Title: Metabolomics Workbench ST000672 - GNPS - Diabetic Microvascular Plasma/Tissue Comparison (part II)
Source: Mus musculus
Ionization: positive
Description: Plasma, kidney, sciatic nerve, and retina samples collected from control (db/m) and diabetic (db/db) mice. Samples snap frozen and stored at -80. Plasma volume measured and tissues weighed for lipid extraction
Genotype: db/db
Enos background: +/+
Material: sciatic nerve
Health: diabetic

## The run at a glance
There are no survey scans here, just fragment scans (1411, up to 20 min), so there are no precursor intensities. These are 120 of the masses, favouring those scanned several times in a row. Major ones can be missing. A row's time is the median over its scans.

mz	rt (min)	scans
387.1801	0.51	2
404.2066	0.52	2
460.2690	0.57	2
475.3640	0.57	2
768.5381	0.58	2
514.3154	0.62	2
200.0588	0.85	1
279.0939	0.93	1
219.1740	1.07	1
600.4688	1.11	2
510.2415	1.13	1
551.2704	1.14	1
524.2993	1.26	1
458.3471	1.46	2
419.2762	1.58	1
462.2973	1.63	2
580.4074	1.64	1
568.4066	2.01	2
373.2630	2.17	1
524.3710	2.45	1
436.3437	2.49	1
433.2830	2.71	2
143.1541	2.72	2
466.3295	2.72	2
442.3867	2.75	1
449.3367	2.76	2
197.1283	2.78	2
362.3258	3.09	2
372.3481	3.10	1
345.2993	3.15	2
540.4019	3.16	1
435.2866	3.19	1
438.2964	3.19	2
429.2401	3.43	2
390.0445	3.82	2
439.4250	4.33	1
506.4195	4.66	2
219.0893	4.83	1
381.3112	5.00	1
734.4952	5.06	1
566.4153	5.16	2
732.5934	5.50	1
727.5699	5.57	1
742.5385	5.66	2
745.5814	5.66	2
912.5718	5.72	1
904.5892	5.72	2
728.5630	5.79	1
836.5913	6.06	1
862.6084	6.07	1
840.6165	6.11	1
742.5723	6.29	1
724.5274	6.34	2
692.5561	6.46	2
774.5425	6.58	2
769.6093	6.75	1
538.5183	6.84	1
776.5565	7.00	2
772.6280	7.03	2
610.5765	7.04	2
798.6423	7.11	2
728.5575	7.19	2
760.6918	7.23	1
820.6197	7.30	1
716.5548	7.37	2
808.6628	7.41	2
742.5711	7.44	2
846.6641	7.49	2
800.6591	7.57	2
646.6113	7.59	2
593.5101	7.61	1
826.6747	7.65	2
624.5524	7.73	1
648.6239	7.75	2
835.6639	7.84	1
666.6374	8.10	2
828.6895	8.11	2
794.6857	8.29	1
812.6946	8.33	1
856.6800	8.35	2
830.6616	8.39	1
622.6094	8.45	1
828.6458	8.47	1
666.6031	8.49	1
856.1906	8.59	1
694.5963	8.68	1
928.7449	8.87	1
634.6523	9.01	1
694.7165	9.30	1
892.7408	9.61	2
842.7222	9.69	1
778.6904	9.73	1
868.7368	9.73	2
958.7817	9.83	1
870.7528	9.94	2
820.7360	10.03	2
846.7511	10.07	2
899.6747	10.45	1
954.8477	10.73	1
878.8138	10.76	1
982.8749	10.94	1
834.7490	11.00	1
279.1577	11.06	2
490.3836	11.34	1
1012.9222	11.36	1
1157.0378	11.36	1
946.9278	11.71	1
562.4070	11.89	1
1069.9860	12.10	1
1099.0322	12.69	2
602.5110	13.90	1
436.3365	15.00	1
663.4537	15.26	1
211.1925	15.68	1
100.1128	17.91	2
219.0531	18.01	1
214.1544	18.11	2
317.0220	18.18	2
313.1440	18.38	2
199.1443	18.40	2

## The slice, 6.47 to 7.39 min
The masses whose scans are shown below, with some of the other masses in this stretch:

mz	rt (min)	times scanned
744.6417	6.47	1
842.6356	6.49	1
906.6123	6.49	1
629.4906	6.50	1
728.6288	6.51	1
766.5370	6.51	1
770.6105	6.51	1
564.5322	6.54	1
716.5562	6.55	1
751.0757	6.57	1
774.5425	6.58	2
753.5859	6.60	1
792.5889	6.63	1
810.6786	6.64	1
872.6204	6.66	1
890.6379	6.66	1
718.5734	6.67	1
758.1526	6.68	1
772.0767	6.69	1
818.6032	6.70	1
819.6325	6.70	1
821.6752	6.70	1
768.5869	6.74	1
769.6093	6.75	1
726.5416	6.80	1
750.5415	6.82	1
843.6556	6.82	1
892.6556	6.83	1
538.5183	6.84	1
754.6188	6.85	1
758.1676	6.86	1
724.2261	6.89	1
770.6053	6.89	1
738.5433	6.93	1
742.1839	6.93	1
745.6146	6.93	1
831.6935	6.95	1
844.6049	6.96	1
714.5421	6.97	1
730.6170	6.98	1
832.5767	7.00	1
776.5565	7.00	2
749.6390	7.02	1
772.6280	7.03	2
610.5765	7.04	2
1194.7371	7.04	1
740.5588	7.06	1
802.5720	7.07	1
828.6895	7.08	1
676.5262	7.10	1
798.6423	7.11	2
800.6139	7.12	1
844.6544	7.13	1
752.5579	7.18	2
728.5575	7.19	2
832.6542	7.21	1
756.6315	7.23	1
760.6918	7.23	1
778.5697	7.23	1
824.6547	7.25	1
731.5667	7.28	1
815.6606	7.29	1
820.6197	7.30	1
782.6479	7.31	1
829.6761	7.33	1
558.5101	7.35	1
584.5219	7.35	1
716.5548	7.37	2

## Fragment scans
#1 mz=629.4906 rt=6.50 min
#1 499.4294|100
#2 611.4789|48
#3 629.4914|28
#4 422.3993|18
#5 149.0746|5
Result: Ion C35H69N2O5S+, likely [M+H]+ of C35H68N2O5S; structure open. Confidence 0.98.
Peaks: 149.0746 C5H13N2OS+; 422.3993 C27H52NO2+; 629.4914 precursor
Chance of each structure for C35H68N2O5S [M+H]+: 0.11 CCCCCCCCCCCCCCCCCCCCCCCC(=O)SCCNC(=O)CCNC(=O)C(O)C(C)(C)CO (in silico); 0.89 none of these

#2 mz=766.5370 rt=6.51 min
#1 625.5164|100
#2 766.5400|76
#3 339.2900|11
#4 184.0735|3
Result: The ion is C43H77NO8P+.

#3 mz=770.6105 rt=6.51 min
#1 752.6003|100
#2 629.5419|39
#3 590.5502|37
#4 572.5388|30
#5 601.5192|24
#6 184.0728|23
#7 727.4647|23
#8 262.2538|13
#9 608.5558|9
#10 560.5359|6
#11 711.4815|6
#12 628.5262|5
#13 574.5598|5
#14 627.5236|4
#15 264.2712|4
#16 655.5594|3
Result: The ion is C44H84NO9+. A better scan would help confirm this.

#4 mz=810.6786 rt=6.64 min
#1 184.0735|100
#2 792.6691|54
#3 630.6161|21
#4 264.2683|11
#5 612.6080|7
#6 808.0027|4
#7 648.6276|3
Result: Precursor loses H2O to 792.6691, C6H12O6 to 630.6161.

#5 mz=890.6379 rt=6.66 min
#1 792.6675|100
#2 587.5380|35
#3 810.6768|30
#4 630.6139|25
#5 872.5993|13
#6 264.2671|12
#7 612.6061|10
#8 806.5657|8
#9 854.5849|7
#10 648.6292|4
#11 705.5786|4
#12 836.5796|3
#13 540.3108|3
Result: The ion is C48H92NO11S+.

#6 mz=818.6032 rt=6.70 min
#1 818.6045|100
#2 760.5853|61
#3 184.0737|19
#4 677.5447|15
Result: Best ion formula, uncertain: C48H85NO7P+. A better scan would help confirm this.

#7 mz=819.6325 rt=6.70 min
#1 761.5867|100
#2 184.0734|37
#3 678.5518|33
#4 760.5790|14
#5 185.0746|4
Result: Tentatively the lipid SM 43:6;O2 (C48H87N2O6P, [M+H]+). Confidence 0.66.
Peaks: 184.0734 C5H15NO4P+; 760.5790 C46H81O6P+•; 761.5867 C46H82O6P+

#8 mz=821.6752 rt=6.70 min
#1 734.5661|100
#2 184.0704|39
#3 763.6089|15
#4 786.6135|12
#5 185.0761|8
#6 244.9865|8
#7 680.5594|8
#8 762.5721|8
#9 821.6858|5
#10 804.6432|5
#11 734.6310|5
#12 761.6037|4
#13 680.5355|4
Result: The ion is C45H94N2O8P+.

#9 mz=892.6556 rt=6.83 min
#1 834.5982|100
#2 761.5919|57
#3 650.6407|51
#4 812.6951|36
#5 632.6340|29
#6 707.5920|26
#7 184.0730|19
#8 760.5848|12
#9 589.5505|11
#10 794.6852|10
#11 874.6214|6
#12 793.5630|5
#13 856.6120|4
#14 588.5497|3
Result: The ion is C48H94NO11S+. Confidence 0.97.
Peaks: 632.6340 C42H82NO2+; 760.5848 C46H80O8+•; 761.5919 C46H81O8+; 793.5630 C46H81O8S+; 794.6852 C48H92NO7+; 812.6951 C48H94NO8+

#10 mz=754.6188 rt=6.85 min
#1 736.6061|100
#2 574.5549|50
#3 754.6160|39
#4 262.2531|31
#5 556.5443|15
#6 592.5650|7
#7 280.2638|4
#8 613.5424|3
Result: Tentatively the lipid HexCer 38:2;O2 (C44H83NO8, [M+H]+). Confidence 0.65.
Peaks: 262.2531 C18H32N+; 574.5549 C38H72NO2+; 592.5650 C38H74NO3+; 736.6061 C44H82NO7+; 754.6160 precursor

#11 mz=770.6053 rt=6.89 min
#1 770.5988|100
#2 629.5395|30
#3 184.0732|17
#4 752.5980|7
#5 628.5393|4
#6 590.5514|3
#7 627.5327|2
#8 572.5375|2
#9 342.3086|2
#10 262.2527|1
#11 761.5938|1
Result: Lipid: PC O-36:3 (C44H84NO7P, [M+H]+).
Peaks: 184.0732 C5H15NO4P+; 590.5514 C38H72NO3+; 627.5327 C41H71O4+; 752.5980 C44H83NO6P+; 770.5988 precursor

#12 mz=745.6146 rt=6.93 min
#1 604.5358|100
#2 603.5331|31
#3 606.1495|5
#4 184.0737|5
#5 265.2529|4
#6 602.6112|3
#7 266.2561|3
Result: Tentatively the lipid PE-Cer 40:1;O2 (C42H85N2O6P, [M+H]+). Confidence 0.57.
Peaks: 184.0737 C5H15NO4P+

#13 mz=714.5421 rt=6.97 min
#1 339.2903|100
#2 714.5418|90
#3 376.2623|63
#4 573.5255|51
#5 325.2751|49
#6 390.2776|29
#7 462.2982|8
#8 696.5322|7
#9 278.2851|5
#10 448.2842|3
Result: Best ion formula, uncertain: C40H77NO7P+.
Peaks: 278.2851 C19H36N+; 325.2751 C20H37O3+; 339.2903 C21H39O3+; 390.2776 C20H41NO4P+; 462.2982 C23H45NO6P+; 573.5255 C38H69O3+; 696.5322 C40H75NO6P+; 714.5418 precursor

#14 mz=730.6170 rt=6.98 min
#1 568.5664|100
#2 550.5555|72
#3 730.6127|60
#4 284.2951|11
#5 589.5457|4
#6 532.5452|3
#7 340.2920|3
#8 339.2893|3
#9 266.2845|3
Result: Precursor loses C6H10O5 to 568.5664, C6H12O6 to 550.5555.

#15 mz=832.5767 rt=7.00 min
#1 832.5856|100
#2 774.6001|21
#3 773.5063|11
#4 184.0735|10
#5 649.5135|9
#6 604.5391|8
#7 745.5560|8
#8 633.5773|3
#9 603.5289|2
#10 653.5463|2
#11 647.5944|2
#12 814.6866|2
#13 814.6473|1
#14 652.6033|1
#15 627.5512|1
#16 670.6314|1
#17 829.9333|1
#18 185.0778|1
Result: Best ion formula, uncertain: C46H84NNaO8P+. A better scan would help confirm this. Confidence 0.73.
Peaks: 773.5063 C43H75NaO8P+; 832.5856 precursor

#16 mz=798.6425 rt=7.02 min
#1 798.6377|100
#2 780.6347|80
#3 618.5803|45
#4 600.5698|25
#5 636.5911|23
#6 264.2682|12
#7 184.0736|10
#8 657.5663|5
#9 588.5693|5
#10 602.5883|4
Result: Precursor loses H2O to 780.6347, C6H10O5 to 636.5911, C6H12O6 to 618.5803.

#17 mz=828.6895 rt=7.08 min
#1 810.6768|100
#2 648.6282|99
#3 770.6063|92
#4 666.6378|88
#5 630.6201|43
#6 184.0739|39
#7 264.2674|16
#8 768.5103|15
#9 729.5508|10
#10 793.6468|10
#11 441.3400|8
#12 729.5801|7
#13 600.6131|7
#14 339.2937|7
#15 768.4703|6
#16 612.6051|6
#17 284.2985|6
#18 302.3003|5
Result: Precursor loses C6H10O5 to 666.6378, C6H12O6 to 648.6282.

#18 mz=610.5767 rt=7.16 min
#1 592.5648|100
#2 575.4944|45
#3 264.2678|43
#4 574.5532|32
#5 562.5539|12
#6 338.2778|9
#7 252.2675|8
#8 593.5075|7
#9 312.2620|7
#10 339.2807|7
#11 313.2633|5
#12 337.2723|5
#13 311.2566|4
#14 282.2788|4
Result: Ion C38H76NO4+, likely [M+H]+ of C38H75NO4; structure open. A better scan would help confirm this. Confidence 0.85.
Peaks: 264.2678 C18H34N+; 282.2788 C18H36NO+; 562.5539 C37H72NO2+; 592.5648 C38H74NO3+

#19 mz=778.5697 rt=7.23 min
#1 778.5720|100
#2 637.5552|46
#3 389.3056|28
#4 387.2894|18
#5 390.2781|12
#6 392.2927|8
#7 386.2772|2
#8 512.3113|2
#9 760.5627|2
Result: The ion is C45H81NO7P+. Confidence 0.99.
Peaks: 387.2894 C25H39O3+; 389.3056 C25H41O3+; 392.2927 C20H43NO4P+; 778.5720 precursor

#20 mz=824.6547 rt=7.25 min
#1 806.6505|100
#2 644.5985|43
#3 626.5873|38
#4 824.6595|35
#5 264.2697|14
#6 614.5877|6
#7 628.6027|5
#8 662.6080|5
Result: Ion C48H90NO9+, likely [M+H]+ of C48H89NO9; structure open. Confidence 0.99. Likely class: Sphingolipids.
Peaks: 264.2697 C18H34N+; 614.5877 C41H76NO2+; 626.5873 C42H76NO2+; 628.6027 C42H78NO2+; 644.5985 C42H78NO3+; 662.6080 C42H80NO4+; 806.6505 C48H88NO8+; 824.6595 precursor

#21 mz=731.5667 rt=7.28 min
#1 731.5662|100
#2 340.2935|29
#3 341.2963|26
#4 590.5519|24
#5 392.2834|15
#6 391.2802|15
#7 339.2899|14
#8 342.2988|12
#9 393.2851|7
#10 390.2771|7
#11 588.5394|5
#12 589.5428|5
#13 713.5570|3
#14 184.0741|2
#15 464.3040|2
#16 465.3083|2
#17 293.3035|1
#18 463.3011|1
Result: Precursor loses H2O to 713.5570, C2H8NO4P to 590.5519.

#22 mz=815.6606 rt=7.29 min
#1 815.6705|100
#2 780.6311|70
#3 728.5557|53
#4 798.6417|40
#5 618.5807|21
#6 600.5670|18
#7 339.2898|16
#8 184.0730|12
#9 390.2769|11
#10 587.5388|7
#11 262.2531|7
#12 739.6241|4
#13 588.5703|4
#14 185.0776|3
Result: Ion C46H92N2O7P+, likely [M+NH4]+ of C46H88NO7P; structure open. Confidence 0.71.
Peaks: 184.0730 C5H15NO4P+; 262.2531 C18H32N+; 339.2898 C21H39O3+; 390.2769 C20H41NO4P+; 588.5703 C39H74NO2+; 618.5807 C40H76NO3+; 780.6311 C46H87NO6P+; 798.6417 C46H89NO7P+; 815.6705 precursor

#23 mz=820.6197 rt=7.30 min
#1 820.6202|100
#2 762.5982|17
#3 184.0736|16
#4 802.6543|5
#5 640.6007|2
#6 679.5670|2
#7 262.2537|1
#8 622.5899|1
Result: Elutes with scan 22, and together they fit one molecule, C46H88NO7P, as [M+NH4]+ there and [M+Na]+ here. Going by this scan only: Lipid: PC O-40:6 (C48H86NO7P, [M+H]+). Only the total of carbons and double bonds is known.
Peaks: 184.0736 C5H15NO4P+; 262.2537 C18H32N+; 762.5982 C46H83O6P+•; 820.6202 precursor

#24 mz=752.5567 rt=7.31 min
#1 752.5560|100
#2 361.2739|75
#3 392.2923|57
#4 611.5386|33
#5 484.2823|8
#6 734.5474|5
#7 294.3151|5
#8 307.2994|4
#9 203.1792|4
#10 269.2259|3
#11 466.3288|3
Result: [M+H]+ of PE O-38:5, C43H78NO7P. Confidence 0.99.
Peaks: 203.1792 C15H23+; 269.2259 C20H29+; 294.3151 C20H40N+; 307.2994 C21H39O+; 361.2739 C23H37O3+; 392.2923 C20H43NO4P+; 484.2823 C25H43NO6P+; 611.5386 C41H71O3+; 734.5474 C43H77NO6P+; 752.5560 precursor

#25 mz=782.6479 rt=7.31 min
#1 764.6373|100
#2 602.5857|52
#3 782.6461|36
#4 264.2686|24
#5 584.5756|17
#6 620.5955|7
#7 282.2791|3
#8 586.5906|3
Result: Ion C46H88NO8+, likely [M+H]+ of C46H87NO8; structure open. Confidence 0.94.
Peaks: 264.2686 C18H34N+; 602.5857 C40H76NO2+; 620.5955 C40H78NO3+; 764.6373 C46H86NO7+; 782.6461 precursor

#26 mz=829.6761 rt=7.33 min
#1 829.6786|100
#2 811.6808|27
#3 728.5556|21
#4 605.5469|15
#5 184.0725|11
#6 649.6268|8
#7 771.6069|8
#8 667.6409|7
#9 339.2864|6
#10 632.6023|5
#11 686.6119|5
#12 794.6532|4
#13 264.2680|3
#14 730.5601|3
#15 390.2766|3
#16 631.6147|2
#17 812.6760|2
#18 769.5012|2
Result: Best ion formula, uncertain: C47H94N2O7P+. A better scan would help confirm this.

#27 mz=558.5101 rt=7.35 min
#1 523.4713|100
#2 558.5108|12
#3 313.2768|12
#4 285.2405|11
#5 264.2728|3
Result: Best ion formula, uncertain: C33H68NO5+.
Peaks: 523.4713 C33H63O4+; 558.5108 precursor

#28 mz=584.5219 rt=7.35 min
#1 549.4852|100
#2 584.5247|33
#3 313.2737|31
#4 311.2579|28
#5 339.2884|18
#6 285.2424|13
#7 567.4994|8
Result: Fragments are those of a diacylglycerol. Mass fits DG 32:1, C35H66O5, as [M+NH4]+.
Peaks: 285.2424 C17H33O3+; 311.2579 C19H35O3+; 313.2737 C19H37O3+; 339.2884 C21H39O3+; 567.4994 C35H67O5+; 584.5247 precursor

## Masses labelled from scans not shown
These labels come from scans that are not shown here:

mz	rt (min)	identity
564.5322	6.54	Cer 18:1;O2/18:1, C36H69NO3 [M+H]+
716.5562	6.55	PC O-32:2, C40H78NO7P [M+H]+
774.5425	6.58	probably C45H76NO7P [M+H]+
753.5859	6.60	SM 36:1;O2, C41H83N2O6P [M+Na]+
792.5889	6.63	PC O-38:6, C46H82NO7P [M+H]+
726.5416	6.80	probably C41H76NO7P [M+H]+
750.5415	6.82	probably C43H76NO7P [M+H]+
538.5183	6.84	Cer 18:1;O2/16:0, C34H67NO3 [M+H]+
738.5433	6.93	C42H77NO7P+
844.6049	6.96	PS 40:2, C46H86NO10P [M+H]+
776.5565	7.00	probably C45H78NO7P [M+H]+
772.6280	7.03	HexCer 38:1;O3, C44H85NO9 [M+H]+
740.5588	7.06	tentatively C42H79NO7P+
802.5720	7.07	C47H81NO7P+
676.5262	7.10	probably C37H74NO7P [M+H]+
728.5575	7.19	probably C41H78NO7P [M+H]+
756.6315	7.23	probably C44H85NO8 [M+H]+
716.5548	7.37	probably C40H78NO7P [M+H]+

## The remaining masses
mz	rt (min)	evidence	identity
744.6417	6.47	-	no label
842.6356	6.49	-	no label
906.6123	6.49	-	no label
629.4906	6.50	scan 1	probably C35H68N2O5S [M+H]+
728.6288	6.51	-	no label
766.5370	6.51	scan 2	probably C43H77NO8P+
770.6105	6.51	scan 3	probably C44H84NO9+
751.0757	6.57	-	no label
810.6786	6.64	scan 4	no label
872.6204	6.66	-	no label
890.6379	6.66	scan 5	probably C48H92NO11S+
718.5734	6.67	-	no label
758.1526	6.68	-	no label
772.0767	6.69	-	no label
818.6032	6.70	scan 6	tentatively C48H85NO7P+
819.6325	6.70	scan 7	tentatively SM 43:6;O2, C48H87N2O6P [M+H]+
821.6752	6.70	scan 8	probably C45H94N2O8P+
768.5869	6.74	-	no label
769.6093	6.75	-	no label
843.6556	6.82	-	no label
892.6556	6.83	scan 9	C48H94NO11S+
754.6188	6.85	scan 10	tentatively HexCer 38:2;O2, C44H83NO8 [M+H]+
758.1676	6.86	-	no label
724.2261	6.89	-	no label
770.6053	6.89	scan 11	PC O-36:3, C44H84NO7P [M+H]+
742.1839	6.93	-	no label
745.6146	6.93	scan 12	tentatively PE-Cer 40:1;O2, C42H85N2O6P [M+H]+
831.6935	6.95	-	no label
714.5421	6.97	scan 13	tentatively C40H77NO7P+
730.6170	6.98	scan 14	no label
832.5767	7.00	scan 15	tentatively C46H84NNaO8P+
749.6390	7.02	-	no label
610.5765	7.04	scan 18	probably C38H75NO4 [M+H]+
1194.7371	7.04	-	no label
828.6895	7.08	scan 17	no label
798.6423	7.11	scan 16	no label
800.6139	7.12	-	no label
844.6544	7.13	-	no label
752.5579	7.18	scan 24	PE O-38:5, C43H78NO7P [M+H]+
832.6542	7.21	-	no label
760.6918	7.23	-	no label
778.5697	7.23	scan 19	C45H81NO7P+
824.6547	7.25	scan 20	probably C48H89NO9 [M+H]+
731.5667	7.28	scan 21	no label
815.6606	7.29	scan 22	probably C46H88NO7P [M+NH4]+
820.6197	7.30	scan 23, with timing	PC O-40:6, C48H86NO7P [M+H]+, though it may just be [M+Na]+ of the molecule that gives 815.6606 (C46H88NO7P)
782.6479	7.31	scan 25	probably C46H87NO8 [M+H]+
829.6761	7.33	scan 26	tentatively C47H94N2O7P+
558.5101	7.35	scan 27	tentatively C33H68NO5+
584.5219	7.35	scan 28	DG 32:1, C35H66O5 [M+NH4]+